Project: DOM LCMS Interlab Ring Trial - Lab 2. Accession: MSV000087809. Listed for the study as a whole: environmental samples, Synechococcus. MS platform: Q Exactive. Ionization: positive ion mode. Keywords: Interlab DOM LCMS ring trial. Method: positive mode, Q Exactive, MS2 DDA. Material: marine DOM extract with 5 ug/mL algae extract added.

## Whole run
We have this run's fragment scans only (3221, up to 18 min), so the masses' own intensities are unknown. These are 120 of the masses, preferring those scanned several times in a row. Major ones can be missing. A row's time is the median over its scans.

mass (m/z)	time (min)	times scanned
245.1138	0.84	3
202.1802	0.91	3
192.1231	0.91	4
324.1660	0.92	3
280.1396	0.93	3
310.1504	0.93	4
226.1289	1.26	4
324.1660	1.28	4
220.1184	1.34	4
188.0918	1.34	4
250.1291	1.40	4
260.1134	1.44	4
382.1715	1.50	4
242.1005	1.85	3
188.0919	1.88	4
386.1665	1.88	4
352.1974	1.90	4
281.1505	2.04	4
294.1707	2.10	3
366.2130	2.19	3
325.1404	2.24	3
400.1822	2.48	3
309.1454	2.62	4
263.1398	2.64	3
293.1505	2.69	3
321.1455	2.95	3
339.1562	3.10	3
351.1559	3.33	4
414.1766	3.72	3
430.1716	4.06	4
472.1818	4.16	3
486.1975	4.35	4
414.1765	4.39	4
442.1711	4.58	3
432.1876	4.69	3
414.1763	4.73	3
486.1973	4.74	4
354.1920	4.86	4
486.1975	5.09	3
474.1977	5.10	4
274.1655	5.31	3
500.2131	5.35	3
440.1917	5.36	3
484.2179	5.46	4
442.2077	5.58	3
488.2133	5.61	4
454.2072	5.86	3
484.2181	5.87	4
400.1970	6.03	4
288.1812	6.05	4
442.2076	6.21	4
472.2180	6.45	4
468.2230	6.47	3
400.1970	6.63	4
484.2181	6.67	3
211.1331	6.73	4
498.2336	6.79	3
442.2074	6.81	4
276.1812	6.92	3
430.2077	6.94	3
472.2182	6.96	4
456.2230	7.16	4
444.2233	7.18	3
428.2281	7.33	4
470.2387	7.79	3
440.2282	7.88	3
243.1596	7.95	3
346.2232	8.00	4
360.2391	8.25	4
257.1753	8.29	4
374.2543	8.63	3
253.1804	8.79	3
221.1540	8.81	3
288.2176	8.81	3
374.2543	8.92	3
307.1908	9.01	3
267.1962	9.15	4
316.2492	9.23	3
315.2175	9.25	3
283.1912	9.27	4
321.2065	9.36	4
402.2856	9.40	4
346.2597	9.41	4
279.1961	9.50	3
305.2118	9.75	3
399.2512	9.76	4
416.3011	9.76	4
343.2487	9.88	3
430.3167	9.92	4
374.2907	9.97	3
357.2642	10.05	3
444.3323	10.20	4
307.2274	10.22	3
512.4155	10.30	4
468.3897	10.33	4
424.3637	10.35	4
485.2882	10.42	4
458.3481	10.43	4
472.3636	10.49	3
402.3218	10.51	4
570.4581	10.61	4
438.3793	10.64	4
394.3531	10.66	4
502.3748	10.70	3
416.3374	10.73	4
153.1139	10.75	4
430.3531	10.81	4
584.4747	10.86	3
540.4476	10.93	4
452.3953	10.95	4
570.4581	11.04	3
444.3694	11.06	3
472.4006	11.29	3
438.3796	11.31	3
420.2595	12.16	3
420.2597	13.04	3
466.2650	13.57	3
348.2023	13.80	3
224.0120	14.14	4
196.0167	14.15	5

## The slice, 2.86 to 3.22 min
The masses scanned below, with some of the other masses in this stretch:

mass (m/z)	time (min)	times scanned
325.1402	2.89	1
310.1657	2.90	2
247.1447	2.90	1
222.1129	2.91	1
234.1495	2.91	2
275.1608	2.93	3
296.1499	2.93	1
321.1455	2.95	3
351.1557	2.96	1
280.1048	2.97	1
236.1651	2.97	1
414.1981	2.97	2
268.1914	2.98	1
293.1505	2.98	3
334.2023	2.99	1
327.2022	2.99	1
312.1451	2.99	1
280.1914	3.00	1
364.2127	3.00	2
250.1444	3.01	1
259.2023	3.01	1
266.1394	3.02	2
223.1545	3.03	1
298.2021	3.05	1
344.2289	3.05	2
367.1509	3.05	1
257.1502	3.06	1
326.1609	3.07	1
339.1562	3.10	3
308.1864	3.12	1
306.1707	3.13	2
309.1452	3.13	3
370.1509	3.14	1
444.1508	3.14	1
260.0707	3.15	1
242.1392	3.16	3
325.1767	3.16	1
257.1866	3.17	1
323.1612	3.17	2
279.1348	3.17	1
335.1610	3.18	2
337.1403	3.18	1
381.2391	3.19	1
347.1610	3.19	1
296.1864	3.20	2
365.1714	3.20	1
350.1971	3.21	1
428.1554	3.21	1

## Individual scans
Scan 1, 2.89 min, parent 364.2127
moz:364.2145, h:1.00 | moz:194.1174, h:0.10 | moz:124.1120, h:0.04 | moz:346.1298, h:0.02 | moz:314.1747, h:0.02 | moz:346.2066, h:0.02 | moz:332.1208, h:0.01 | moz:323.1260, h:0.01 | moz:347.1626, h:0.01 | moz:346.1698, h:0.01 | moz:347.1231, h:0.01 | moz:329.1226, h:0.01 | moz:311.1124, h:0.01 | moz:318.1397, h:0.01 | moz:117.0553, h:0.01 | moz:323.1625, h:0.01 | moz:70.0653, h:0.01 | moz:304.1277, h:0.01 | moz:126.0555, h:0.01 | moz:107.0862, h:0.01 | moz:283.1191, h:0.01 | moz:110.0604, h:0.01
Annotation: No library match. Formula candidates: C20H30NO5+, score 0.37. Low-mass fragments fit 126.0555 C6H8NO2+, 124.1120 C8H14N+, 117.0553 C5H9O3+, 110.0604 C6H8NO+, 107.0862 C8H11+, 70.0653 C4H8N+.

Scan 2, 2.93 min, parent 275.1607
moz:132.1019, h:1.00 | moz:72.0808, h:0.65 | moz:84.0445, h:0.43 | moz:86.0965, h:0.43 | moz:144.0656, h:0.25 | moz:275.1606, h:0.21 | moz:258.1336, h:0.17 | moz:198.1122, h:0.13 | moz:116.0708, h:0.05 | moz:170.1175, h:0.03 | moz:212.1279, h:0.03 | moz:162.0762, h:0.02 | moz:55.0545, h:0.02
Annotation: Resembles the [M+H]+ spectrum of gamma-Glutamylleucine (CC(C)CC(N=C(O)CCC(N)C(=O)O)C(=O)O, m/z 261.1445); the precursor differs by +CH2. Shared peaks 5, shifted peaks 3. So [M+H]+ of C12H22N2O5. Likely change: one more CH2 (methylated form or homolog). Treat the relationship as a lead only.
Peak assignments:
  84.0445 C4H6NO+
  86.0965 C5H12N+
  116.0708 C5H10NO2+
  132.1019 C6H14NO2+
  144.0656 C6H10NO3+
  170.1175 C9H16NO2+
  198.1122 C10H16NO3+ (C2H7NO2 lost)
  212.1279 C11H18NO3+ (CH5NO2 lost)
  258.1336 C12H20NO5+ (NH3 lost)
  275.1606 C12H23N2O5+ precursor

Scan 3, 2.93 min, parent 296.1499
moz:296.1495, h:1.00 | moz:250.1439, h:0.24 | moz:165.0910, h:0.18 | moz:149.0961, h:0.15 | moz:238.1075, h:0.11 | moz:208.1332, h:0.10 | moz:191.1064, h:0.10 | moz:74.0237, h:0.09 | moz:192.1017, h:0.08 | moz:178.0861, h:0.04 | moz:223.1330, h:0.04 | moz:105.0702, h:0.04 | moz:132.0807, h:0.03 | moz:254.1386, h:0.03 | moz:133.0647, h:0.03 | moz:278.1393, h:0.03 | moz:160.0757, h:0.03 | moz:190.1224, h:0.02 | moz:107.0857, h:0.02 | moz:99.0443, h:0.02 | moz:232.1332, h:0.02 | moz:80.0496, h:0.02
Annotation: Ion C15H22NO5+, likely [M+H]+ of C15H21NO5; structure open.
Peak assignments:
  74.0237 C2H4NO2+
  80.0496 C5H6N+
  99.0443 C5H7O2+
  105.0702 C8H9+
  107.0857 C8H11+
  132.0807 C9H10N+
  133.0647 C9H9O+
  149.0961 C10H13O+
  160.0757 C10H10NO+
  165.0910 C10H13O2+
  178.0861 C10H12NO2+
  190.1224 C12H16NO+
  191.1064 C12H15O2+
  192.1017 C11H14NO2+
  208.1332 C12H18NO2+ (C3H4O3 lost)
  223.1330 C13H19O3+ (C2H3NO2 lost)
  232.1332 C14H18NO2+ (CH2O2 + H2O lost)
  238.1075 C12H16NO4+ (C3H6O lost)
  250.1439 C14H20NO3+ (CH2O2 lost)
  254.1386 C13H20NO4+ (C2H2O lost)
  278.1393 C15H20NO4+ (H2O lost)
  296.1495 C15H22NO5+ precursor

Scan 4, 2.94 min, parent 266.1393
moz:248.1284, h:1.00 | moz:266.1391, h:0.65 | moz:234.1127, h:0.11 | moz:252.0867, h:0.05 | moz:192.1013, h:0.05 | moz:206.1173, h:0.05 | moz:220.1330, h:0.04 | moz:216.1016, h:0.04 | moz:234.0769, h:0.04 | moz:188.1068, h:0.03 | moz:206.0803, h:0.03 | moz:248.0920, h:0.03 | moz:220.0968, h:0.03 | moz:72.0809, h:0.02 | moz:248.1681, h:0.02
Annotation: Composition C14H20NO4+; not identified further.
Peak assignments:
  192.1013 C11H14NO2+ (C3H6O2 lost)
  206.1173 C12H16NO2+ (C2H4O2 lost)
  216.1016 C13H14NO2+
  220.1330 C13H18NO2+ (CH2O2 lost)
  234.1127 C13H16NO3+ (CH4O lost)
  248.1284 C14H18NO3+ (H2O lost)
  266.1391 C14H20NO4+ precursor

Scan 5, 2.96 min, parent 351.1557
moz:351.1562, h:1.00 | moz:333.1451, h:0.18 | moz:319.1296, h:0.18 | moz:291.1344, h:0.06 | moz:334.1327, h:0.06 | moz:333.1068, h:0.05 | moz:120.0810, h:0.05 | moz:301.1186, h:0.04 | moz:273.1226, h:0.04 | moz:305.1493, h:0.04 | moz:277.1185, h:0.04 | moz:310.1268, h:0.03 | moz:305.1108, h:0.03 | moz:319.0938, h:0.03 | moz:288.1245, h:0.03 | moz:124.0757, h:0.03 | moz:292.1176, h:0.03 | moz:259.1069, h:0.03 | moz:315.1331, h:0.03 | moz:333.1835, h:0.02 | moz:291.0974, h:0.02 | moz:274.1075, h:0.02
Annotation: Tentative composition C17H23N2O6+.
Peak assignments:
  120.0810 C8H10N+
  124.0757 C7H10NO+
  273.1226 C15H17N2O3+ (C2H6O3 lost)
  274.1075 C15H16NO4+ (C2H7NO2 lost)
  277.1185 C14H17N2O4+ (C3H6O2 lost)
  288.1245 C16H18NO4+ (CH5NO2 lost)
  291.0974 C14H15N2O5+ (C3H8O lost)
  291.1344 C15H19N2O4+ (C2H4O2 lost)
  292.1176 C15H18NO5+ (C2H5NO lost)
  301.1186 C16H17N2O4+
  305.1493 C16H21N2O4+ (CH2O2 lost)
  315.1331 C17H19N2O4+ (2 H2O lost)
  319.1296 C16H19N2O5+ (CH4O lost)
  333.1451 C17H21N2O5+ (H2O lost)
  351.1562 C17H23N2O6+ precursor

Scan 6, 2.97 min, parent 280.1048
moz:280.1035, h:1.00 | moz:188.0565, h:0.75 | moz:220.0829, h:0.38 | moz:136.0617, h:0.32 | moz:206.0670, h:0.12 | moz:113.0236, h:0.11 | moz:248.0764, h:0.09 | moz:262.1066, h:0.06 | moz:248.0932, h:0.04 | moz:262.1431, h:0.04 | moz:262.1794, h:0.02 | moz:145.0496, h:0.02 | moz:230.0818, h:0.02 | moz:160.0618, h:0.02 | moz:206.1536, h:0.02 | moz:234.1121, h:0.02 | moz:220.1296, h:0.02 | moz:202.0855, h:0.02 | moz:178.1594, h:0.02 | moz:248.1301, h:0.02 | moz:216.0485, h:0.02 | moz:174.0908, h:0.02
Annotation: Ion C11H14N5O4+, likely [M+H]+ of C11H13N5O4; structure open. Class: Carboxylic acids and derivatives.
Ranked candidates for C11H13N5O4 [M+H]+:
  0.17 COC(=O)CC(Nc1ncnc2nc[nH]c12)C(=O)OC (in silico)
  0.83 not listed
Peak assignments:
  113.0236 C5H5O3+
  136.0617 C5H6N5+
  188.0565 C8H6N5O+ (C3H8O3 lost)
  206.0670 C8H8N5O2+ (C3H6O2 lost)
  220.0829 C9H10N5O2+ (C2H4O2 lost)
  280.1035 C11H14N5O4+ precursor

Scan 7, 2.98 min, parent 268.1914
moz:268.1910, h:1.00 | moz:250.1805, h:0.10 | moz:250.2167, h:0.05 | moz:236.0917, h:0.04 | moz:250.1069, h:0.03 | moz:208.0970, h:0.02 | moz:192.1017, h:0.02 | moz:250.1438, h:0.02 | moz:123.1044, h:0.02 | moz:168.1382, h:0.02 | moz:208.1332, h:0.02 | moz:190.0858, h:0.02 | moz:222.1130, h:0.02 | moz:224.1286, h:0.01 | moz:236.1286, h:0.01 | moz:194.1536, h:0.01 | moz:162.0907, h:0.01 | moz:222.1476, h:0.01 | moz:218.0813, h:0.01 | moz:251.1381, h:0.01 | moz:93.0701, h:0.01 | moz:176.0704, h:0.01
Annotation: Composition C15H26NO3+; not identified further.

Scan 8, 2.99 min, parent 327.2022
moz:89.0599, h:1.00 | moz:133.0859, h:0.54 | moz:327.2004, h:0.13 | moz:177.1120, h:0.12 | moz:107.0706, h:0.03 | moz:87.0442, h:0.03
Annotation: Composition C14H31O8+; not identified further. Class: Organooxygen compounds.
Peak assignments:
  89.0599 C4H9O2+
  133.0859 C6H13O3+
  177.1120 C8H17O4+
  327.2004 C14H31O8+ precursor

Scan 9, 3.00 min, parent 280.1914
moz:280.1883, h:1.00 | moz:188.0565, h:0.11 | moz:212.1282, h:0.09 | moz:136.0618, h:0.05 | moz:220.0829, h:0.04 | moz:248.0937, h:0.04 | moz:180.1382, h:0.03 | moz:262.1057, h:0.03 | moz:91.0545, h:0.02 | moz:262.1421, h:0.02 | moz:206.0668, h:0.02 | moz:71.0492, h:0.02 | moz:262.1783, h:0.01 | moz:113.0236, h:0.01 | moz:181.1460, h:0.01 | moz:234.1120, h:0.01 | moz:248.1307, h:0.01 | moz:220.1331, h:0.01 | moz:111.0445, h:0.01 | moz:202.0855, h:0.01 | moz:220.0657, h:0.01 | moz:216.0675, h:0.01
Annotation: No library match. Formula: undetermined. Losses from the precursor: C5H8 to 212.1282. Low-mass fragments fit 113.0236 C5H5O3+, 111.0445 C6H7O2+, 91.0545 C7H7+, 71.0492 C4H7O+.

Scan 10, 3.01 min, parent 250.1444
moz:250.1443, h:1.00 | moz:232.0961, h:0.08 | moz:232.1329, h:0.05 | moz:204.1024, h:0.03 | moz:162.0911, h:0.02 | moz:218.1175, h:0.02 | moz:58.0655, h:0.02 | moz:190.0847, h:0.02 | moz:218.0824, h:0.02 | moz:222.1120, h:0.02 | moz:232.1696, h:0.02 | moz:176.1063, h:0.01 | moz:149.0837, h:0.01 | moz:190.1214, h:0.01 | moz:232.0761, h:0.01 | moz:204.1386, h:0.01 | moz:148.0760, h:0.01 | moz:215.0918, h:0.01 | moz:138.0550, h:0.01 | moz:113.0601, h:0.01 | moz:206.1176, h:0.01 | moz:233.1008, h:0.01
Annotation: Composition C14H20NO3+; not identified further.
Peak assignments:
  58.0655 C3H8N+
  113.0601 C6H9O2+
  138.0550 C7H8NO2+
  148.0760 C9H10NO+
  149.0837 C9H11NO+•
  162.0911 C10H12NO+ (C4H8O2 lost)
  176.1063 C11H14NO+ (C3H6O2 lost)
  204.1024 C12H14NO2+ (C2H6O lost)
  204.1386 C13H18NO+ (CH2O2 lost)
  206.1176 C12H16NO2+ (C2H4O lost)
  218.1175 C13H16NO2+ (CH4O lost)
  222.1120 C12H16NO3+ (C2H4 lost)
  232.1329 C14H18NO2+ (H2O lost)
  250.1443 C14H20NO3+ precursor

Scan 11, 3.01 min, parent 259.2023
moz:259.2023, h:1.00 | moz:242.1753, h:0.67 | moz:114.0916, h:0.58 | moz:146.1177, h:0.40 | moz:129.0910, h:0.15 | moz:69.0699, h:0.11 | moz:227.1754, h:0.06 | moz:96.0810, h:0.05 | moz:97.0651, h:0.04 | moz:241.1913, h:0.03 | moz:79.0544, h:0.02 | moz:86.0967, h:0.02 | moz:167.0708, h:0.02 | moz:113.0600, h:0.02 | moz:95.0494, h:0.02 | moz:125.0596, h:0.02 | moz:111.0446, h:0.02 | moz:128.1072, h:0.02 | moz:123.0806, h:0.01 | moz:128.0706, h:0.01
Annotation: Ion C13H27N2O3+, likely [M+H]+ of C13H26N2O3; structure open. Class: Fatty Acyls.
Ranked candidates for C13H26N2O3 [M+H]+:
  0.14 methyl 6-(6-aminohexanoylamino)hexanoate, COC(=O)CCCCCNC(=O)CCCCCN (in silico)
  0.86 not listed
Peak assignments:
  69.0699 C5H9+
  96.0810 C6H10N+
  97.0651 C6H9O+
  114.0916 C6H12NO+
  129.0910 C7H13O2+
  146.1177 C7H16NO2+
  227.1754 C12H23N2O2+ (CH4O lost)
  241.1913 C13H25N2O2+ (H2O lost)
  242.1753 C13H24NO3+ (NH3 lost)
  259.2023 C13H27N2O3+ precursor

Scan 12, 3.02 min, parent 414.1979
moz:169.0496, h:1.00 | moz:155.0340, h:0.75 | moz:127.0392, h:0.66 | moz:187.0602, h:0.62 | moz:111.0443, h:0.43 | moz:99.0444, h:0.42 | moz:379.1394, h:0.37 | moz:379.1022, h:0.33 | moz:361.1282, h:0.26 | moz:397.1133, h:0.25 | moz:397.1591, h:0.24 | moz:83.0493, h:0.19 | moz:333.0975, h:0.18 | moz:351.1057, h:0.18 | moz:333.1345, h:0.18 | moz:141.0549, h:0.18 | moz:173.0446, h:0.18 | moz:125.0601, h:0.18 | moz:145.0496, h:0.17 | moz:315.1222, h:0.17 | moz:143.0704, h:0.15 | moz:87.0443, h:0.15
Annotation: Ion C16H32NO11+, likely [M+NH4]+ of C16H28O11; structure open. Class: Organooxygen compounds.
Peak assignments:
  83.0493 C5H7O+
  87.0443 C4H7O2+
  99.0444 C5H7O2+
  111.0443 C6H7O2+
  125.0601 C7H9O2+
  127.0392 C6H7O3+
  141.0549 C7H9O3+
  143.0704 C7H11O3+
  145.0496 C6H9O4+
  155.0340 C7H7O4+
  169.0496 C8H9O4+
  173.0446 C7H9O5+
  187.0602 C8H11O5+

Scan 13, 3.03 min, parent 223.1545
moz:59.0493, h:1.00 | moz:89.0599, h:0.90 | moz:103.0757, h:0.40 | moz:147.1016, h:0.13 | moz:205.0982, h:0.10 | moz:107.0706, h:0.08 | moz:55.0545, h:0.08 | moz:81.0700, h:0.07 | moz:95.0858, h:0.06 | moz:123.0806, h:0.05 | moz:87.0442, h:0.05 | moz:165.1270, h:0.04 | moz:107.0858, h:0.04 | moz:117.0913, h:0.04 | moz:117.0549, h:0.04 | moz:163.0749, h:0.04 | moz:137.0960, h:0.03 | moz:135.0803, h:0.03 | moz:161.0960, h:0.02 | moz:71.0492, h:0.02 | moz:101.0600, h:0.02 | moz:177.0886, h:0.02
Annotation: [M+H]+ of C10H22O5; probably Tetraglyme, COCCOCCOCCOCCOC or a near isomer. Class: Organooxygen compounds.
Ranked candidates for C10H22O5 [M+H]+:
  0.38 Tetraglyme, COCCOCCOCCOCCOC
  0.04 CC(O)COC(C)COCCOCCO (in silico)
  0.58 not listed
Peak assignments:
  55.0545 C4H7+
  59.0493 C3H7O+
  81.0700 C6H9+
  87.0442 C4H7O2+
  89.0599 C4H9O2+
  95.0858 C7H11+
  103.0757 C5H11O2+
  107.0706 C4H11O3+
  107.0858 C8H11+
  147.1016 C7H15O3+ (C3H8O2 lost)

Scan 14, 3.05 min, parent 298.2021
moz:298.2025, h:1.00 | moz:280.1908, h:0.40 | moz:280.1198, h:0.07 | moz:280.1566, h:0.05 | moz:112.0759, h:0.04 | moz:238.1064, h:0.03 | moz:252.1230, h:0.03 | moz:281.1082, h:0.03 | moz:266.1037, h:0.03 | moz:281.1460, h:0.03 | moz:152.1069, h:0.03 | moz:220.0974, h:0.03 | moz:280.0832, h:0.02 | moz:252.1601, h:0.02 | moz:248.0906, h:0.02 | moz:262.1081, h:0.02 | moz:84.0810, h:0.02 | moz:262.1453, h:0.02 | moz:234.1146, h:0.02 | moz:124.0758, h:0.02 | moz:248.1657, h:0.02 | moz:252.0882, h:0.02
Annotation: Ion C16H28NO4+, likely [M+H]+ of C16H27NO4; structure open.
Peak assignments:
  84.0810 C5H10N+
  112.0759 C6H10NO+
  124.0758 C7H10NO+
  152.1069 C9H14NO+
  248.1657 C15H22NO2+
  252.1601 C14H22NO3+ (C2H6O lost)
  280.1908 C16H26NO3+ (H2O lost)
  298.2025 C16H28NO4+ precursor

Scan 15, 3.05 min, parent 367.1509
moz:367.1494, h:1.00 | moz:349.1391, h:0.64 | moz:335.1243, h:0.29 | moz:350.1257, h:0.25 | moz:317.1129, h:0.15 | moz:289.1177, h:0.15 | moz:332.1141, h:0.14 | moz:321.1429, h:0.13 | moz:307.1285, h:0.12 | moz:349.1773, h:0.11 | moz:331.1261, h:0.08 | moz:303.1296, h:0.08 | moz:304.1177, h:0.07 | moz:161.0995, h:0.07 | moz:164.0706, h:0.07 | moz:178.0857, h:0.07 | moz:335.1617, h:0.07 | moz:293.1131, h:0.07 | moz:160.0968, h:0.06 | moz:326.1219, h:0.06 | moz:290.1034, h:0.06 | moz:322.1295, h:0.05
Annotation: Composition C17H23N2O7+; not identified further.
Peak assignments:
  160.0968 C7H14NO3+
  164.0706 C9H10NO2+
  178.0857 C10H12NO2+
  289.1177 C15H17N2O4+ (C2H6O3 lost)
  290.1034 C15H16NO5+ (C2H7NO2 lost)
  293.1131 C14H17N2O5+ (C3H6O2 lost)
  304.1177 C16H18NO5+ (CH5NO2 lost)
  307.1285 C15H19N2O5+ (C2H4O2 lost)
  317.1129 C16H17N2O5+
  322.1295 C16H20NO6+ (CH3NO lost)
  332.1141 C17H18NO6+ (H2O + NH3 lost)
  335.1243 C16H19N2O6+ (CH4O lost)
  349.1391 C17H21N2O6+ (H2O lost)
  367.1494 C17H23N2O7+ precursor

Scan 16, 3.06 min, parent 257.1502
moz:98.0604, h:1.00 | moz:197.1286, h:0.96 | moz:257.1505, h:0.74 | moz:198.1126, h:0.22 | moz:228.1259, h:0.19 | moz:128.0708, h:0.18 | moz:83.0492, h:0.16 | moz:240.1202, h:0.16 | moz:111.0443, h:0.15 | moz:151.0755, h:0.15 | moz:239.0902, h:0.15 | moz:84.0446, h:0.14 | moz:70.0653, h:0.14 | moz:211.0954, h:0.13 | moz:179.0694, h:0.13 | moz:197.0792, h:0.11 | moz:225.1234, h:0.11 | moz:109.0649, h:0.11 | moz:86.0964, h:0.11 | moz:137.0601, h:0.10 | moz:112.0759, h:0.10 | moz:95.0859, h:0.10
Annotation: Tentative composition C12H21N2O4+. Class: Carboxylic acids and derivatives. A better scan would help confirm this.
Peak assignments:
  70.0653 C4H8N+
  83.0492 C5H7O+
  84.0446 C4H6NO+
  86.0964 C5H12N+
  95.0859 C7H11+
  98.0604 C5H8NO+
  109.0649 C7H9O+
  111.0443 C6H7O2+
  112.0759 C6H10NO+
  128.0708 C6H10NO2+
  137.0601 C8H9O2+
  151.0755 C9H11O2+
  197.1286 C10H17N2O2+ (C2H4O2 lost)
  198.1126 C10H16NO3+ (C2H5NO lost)
  225.1234 C11H17N2O3+ (CH4O lost)
  257.1505 C12H21N2O4+ precursor

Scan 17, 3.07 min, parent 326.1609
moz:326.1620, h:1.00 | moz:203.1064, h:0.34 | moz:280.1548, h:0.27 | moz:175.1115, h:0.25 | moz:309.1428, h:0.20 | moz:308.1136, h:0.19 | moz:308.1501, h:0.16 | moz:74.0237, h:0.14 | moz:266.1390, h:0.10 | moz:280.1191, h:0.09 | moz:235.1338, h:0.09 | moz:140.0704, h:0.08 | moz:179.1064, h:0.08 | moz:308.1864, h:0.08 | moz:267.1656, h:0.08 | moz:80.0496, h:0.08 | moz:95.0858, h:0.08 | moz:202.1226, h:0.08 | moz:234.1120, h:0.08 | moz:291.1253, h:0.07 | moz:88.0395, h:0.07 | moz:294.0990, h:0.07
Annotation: Ion C16H24NO6+, likely [M+H]+ of C16H23NO6; structure open.
Peak assignments:
  74.0237 C2H4NO2+
  80.0496 C5H6N+
  88.0395 C3H6NO2+
  95.0858 C7H11+
  140.0704 C7H10NO2+
  175.1115 C12H15O+
  179.1064 C11H15O2+
  202.1226 C13H16NO+
  203.1064 C13H15O2+
  234.1120 C13H16NO3+ (C3H8O3 lost)
  235.1338 C14H19O3+ (C2H5NO3 lost)
  266.1390 C14H20NO4+ (C2H4O2 lost)
  280.1191 C14H18NO5+ (C2H6O lost)
  280.1548 C15H22NO4+ (CH2O2 lost)
  308.1501 C16H22NO5+ (H2O lost)
  326.1620 C16H24NO6+ precursor

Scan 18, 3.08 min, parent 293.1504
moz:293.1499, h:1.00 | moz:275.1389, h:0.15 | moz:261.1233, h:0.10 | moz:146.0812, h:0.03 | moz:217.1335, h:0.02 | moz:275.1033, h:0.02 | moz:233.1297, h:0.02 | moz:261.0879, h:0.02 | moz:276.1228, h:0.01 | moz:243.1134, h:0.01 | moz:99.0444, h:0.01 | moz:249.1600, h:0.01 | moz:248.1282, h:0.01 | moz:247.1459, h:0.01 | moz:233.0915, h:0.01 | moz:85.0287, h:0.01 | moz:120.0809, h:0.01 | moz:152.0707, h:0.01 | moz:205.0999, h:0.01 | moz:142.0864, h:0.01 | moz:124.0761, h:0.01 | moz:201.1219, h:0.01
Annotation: Composition C15H21N2O4+; not identified further.
Peak assignments:
  85.0287 C4H5O2+
  99.0444 C5H7O2+
  120.0809 C8H10N+
  124.0761 C7H10NO+
  142.0864 C7H12NO2+
  146.0812 C6H12NO3+
  152.0707 C8H10NO2+
  217.1335 C13H17N2O+ (C2H4O3 lost)
  233.0915 C12H13N2O3+ (C3H8O lost)
  233.1297 C13H17N2O2+ (C2H4O2 lost)
  243.1134 C14H15N2O2+
  248.1282 C14H18NO3+ (CH3NO lost)
  249.1600 C14H21N2O2+ (CO2 lost)
  261.1233 C14H17N2O3+ (CH4O lost)
  275.1389 C15H19N2O3+ (H2O lost)
  276.1228 C15H18NO4+ (NH3 lost)
  293.1499 C15H21N2O4+ precursor

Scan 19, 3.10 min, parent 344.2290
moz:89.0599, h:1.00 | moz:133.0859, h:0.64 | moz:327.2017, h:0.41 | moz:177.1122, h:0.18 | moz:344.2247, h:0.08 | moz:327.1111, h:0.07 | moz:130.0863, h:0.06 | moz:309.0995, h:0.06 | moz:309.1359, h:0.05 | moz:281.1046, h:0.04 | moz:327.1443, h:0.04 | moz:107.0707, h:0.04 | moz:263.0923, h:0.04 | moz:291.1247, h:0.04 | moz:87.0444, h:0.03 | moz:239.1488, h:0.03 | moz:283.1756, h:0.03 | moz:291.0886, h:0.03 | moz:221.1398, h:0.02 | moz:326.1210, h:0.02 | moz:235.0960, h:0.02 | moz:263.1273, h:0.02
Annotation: [M+NH4]+ of C14H30O8; probably heptaethylene glycol, OCCOCCOCCOCCOCCOCCOCCO or a near isomer.
Ranked candidates for C14H30O8 [M+NH4]+:
  0.14 heptaethylene glycol, OCCOCCOCCOCCOCCOCCOCCO
  0.86 not listed
Peak assignments:
  89.0599 C4H9O2+
  133.0859 C6H13O3+
  177.1122 C8H17O4+
  327.2017 C14H31O8+ (NH3 lost)
  344.2247 C14H34NO8+ precursor

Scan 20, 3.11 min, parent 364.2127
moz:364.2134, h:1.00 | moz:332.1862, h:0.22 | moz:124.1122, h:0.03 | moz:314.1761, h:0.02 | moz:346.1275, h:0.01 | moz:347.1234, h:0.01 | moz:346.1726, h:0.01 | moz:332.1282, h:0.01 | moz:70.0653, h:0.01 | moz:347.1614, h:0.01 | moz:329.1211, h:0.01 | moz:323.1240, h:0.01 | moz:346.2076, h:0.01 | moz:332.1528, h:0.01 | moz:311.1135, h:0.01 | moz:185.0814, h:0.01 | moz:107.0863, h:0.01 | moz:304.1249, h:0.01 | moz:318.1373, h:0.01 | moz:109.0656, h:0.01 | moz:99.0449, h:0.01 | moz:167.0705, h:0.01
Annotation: Ion C20H30NO5+, likely [M+H]+ of C20H29NO5; structure open.
Peak assignments:
  70.0653 C4H8N+
  124.1122 C8H14N+
  314.1761 C19H24NO3+
  332.1862 C19H26NO4+ (CH4O lost)
  364.2134 C20H30NO5+ precursor

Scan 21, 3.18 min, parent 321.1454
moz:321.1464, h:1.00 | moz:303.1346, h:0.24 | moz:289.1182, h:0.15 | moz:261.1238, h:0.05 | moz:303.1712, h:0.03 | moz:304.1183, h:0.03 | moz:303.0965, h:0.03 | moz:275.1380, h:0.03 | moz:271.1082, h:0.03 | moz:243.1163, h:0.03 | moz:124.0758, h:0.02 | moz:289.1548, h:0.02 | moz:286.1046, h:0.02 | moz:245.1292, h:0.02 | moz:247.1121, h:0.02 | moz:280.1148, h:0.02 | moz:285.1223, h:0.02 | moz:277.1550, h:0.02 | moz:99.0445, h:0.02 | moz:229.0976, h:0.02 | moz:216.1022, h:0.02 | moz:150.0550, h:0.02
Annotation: Composition C16H21N2O5+; not identified further.
Peak assignments:
  99.0445 C5H7O2+
  124.0758 C7H10NO+
  150.0550 C8H8NO2+
  216.1022 C13H14NO2+
  229.0976 C13H13N2O2+ (C3H8O3 lost)
  245.1292 C14H17N2O2+ (C2H4O3 lost)
  261.1238 C14H17N2O3+ (C2H4O2 lost)
  271.1082 C15H15N2O3+
  277.1550 C15H21N2O3+ (CO2 lost)
  289.1182 C15H17N2O4+ (CH4O lost)
  303.1346 C16H19N2O4+ (H2O lost)
  304.1183 C16H18NO5+ (NH3 lost)
  321.1464 C16H21N2O5+ precursor

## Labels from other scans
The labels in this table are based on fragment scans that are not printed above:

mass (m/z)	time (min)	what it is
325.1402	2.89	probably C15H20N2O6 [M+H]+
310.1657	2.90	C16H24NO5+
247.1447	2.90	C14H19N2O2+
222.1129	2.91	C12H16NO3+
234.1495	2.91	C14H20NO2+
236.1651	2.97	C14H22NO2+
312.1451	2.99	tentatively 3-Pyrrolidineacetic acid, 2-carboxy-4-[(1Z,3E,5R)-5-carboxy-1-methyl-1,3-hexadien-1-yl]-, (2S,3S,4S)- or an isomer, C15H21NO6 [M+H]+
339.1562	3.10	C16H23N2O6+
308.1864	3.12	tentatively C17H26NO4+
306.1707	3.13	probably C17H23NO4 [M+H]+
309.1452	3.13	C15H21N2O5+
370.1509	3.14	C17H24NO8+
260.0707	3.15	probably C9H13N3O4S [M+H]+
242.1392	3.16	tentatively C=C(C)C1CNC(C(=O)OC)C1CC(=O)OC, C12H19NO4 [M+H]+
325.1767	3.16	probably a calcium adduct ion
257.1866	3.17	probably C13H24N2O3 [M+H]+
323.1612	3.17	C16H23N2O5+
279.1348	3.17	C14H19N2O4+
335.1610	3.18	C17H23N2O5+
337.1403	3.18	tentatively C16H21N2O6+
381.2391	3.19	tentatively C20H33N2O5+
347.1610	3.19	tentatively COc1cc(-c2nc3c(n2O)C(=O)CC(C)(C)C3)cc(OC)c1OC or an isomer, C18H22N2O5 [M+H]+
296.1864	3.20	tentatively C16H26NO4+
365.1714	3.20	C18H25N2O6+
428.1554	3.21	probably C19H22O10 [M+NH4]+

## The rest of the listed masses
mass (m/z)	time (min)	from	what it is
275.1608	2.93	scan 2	probably C12H22N2O5 [M+H]+
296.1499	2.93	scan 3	probably C15H21NO5 [M+H]+
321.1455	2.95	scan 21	C16H21N2O5+
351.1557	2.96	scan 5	tentatively C17H23N2O6+
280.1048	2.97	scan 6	probably C11H13N5O4 [M+H]+
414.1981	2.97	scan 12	probably C16H28O11 [M+NH4]+
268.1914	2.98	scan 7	probably C15H26NO3+
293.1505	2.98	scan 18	C15H21N2O4+
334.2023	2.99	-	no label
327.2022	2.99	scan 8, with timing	probably [M+H]+ of the molecule that gives 344.2289 (likely heptaethylene glycol or an isomer), usually a lab contaminant
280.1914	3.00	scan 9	no label
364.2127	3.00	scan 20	probably C20H29NO5 [M+H]+
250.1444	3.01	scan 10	C14H20NO3+
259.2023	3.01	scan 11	probably C13H26N2O3 [M+H]+
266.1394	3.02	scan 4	C14H20NO4+
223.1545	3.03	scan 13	likely Tetraglyme or an isomer, C10H22O5 [M+H]+, usually a lab contaminant
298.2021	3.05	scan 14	probably C16H27NO4 [M+H]+
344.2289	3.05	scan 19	likely heptaethylene glycol or an isomer, C14H30O8 [M+NH4]+, usually a lab contaminant
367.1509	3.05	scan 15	C17H23N2O7+
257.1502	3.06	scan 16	tentatively C12H21N2O4+
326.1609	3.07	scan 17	probably C16H23NO6 [M+H]+
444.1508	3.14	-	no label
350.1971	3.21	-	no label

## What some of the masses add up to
- At 3.05 min, 2 masses probably come from one molecule, likely heptaethylene glycol or an isomer (C14H30O8), usually a lab contaminant: 344.2289 [M+NH4]+ and 327.2022 [M+H]+.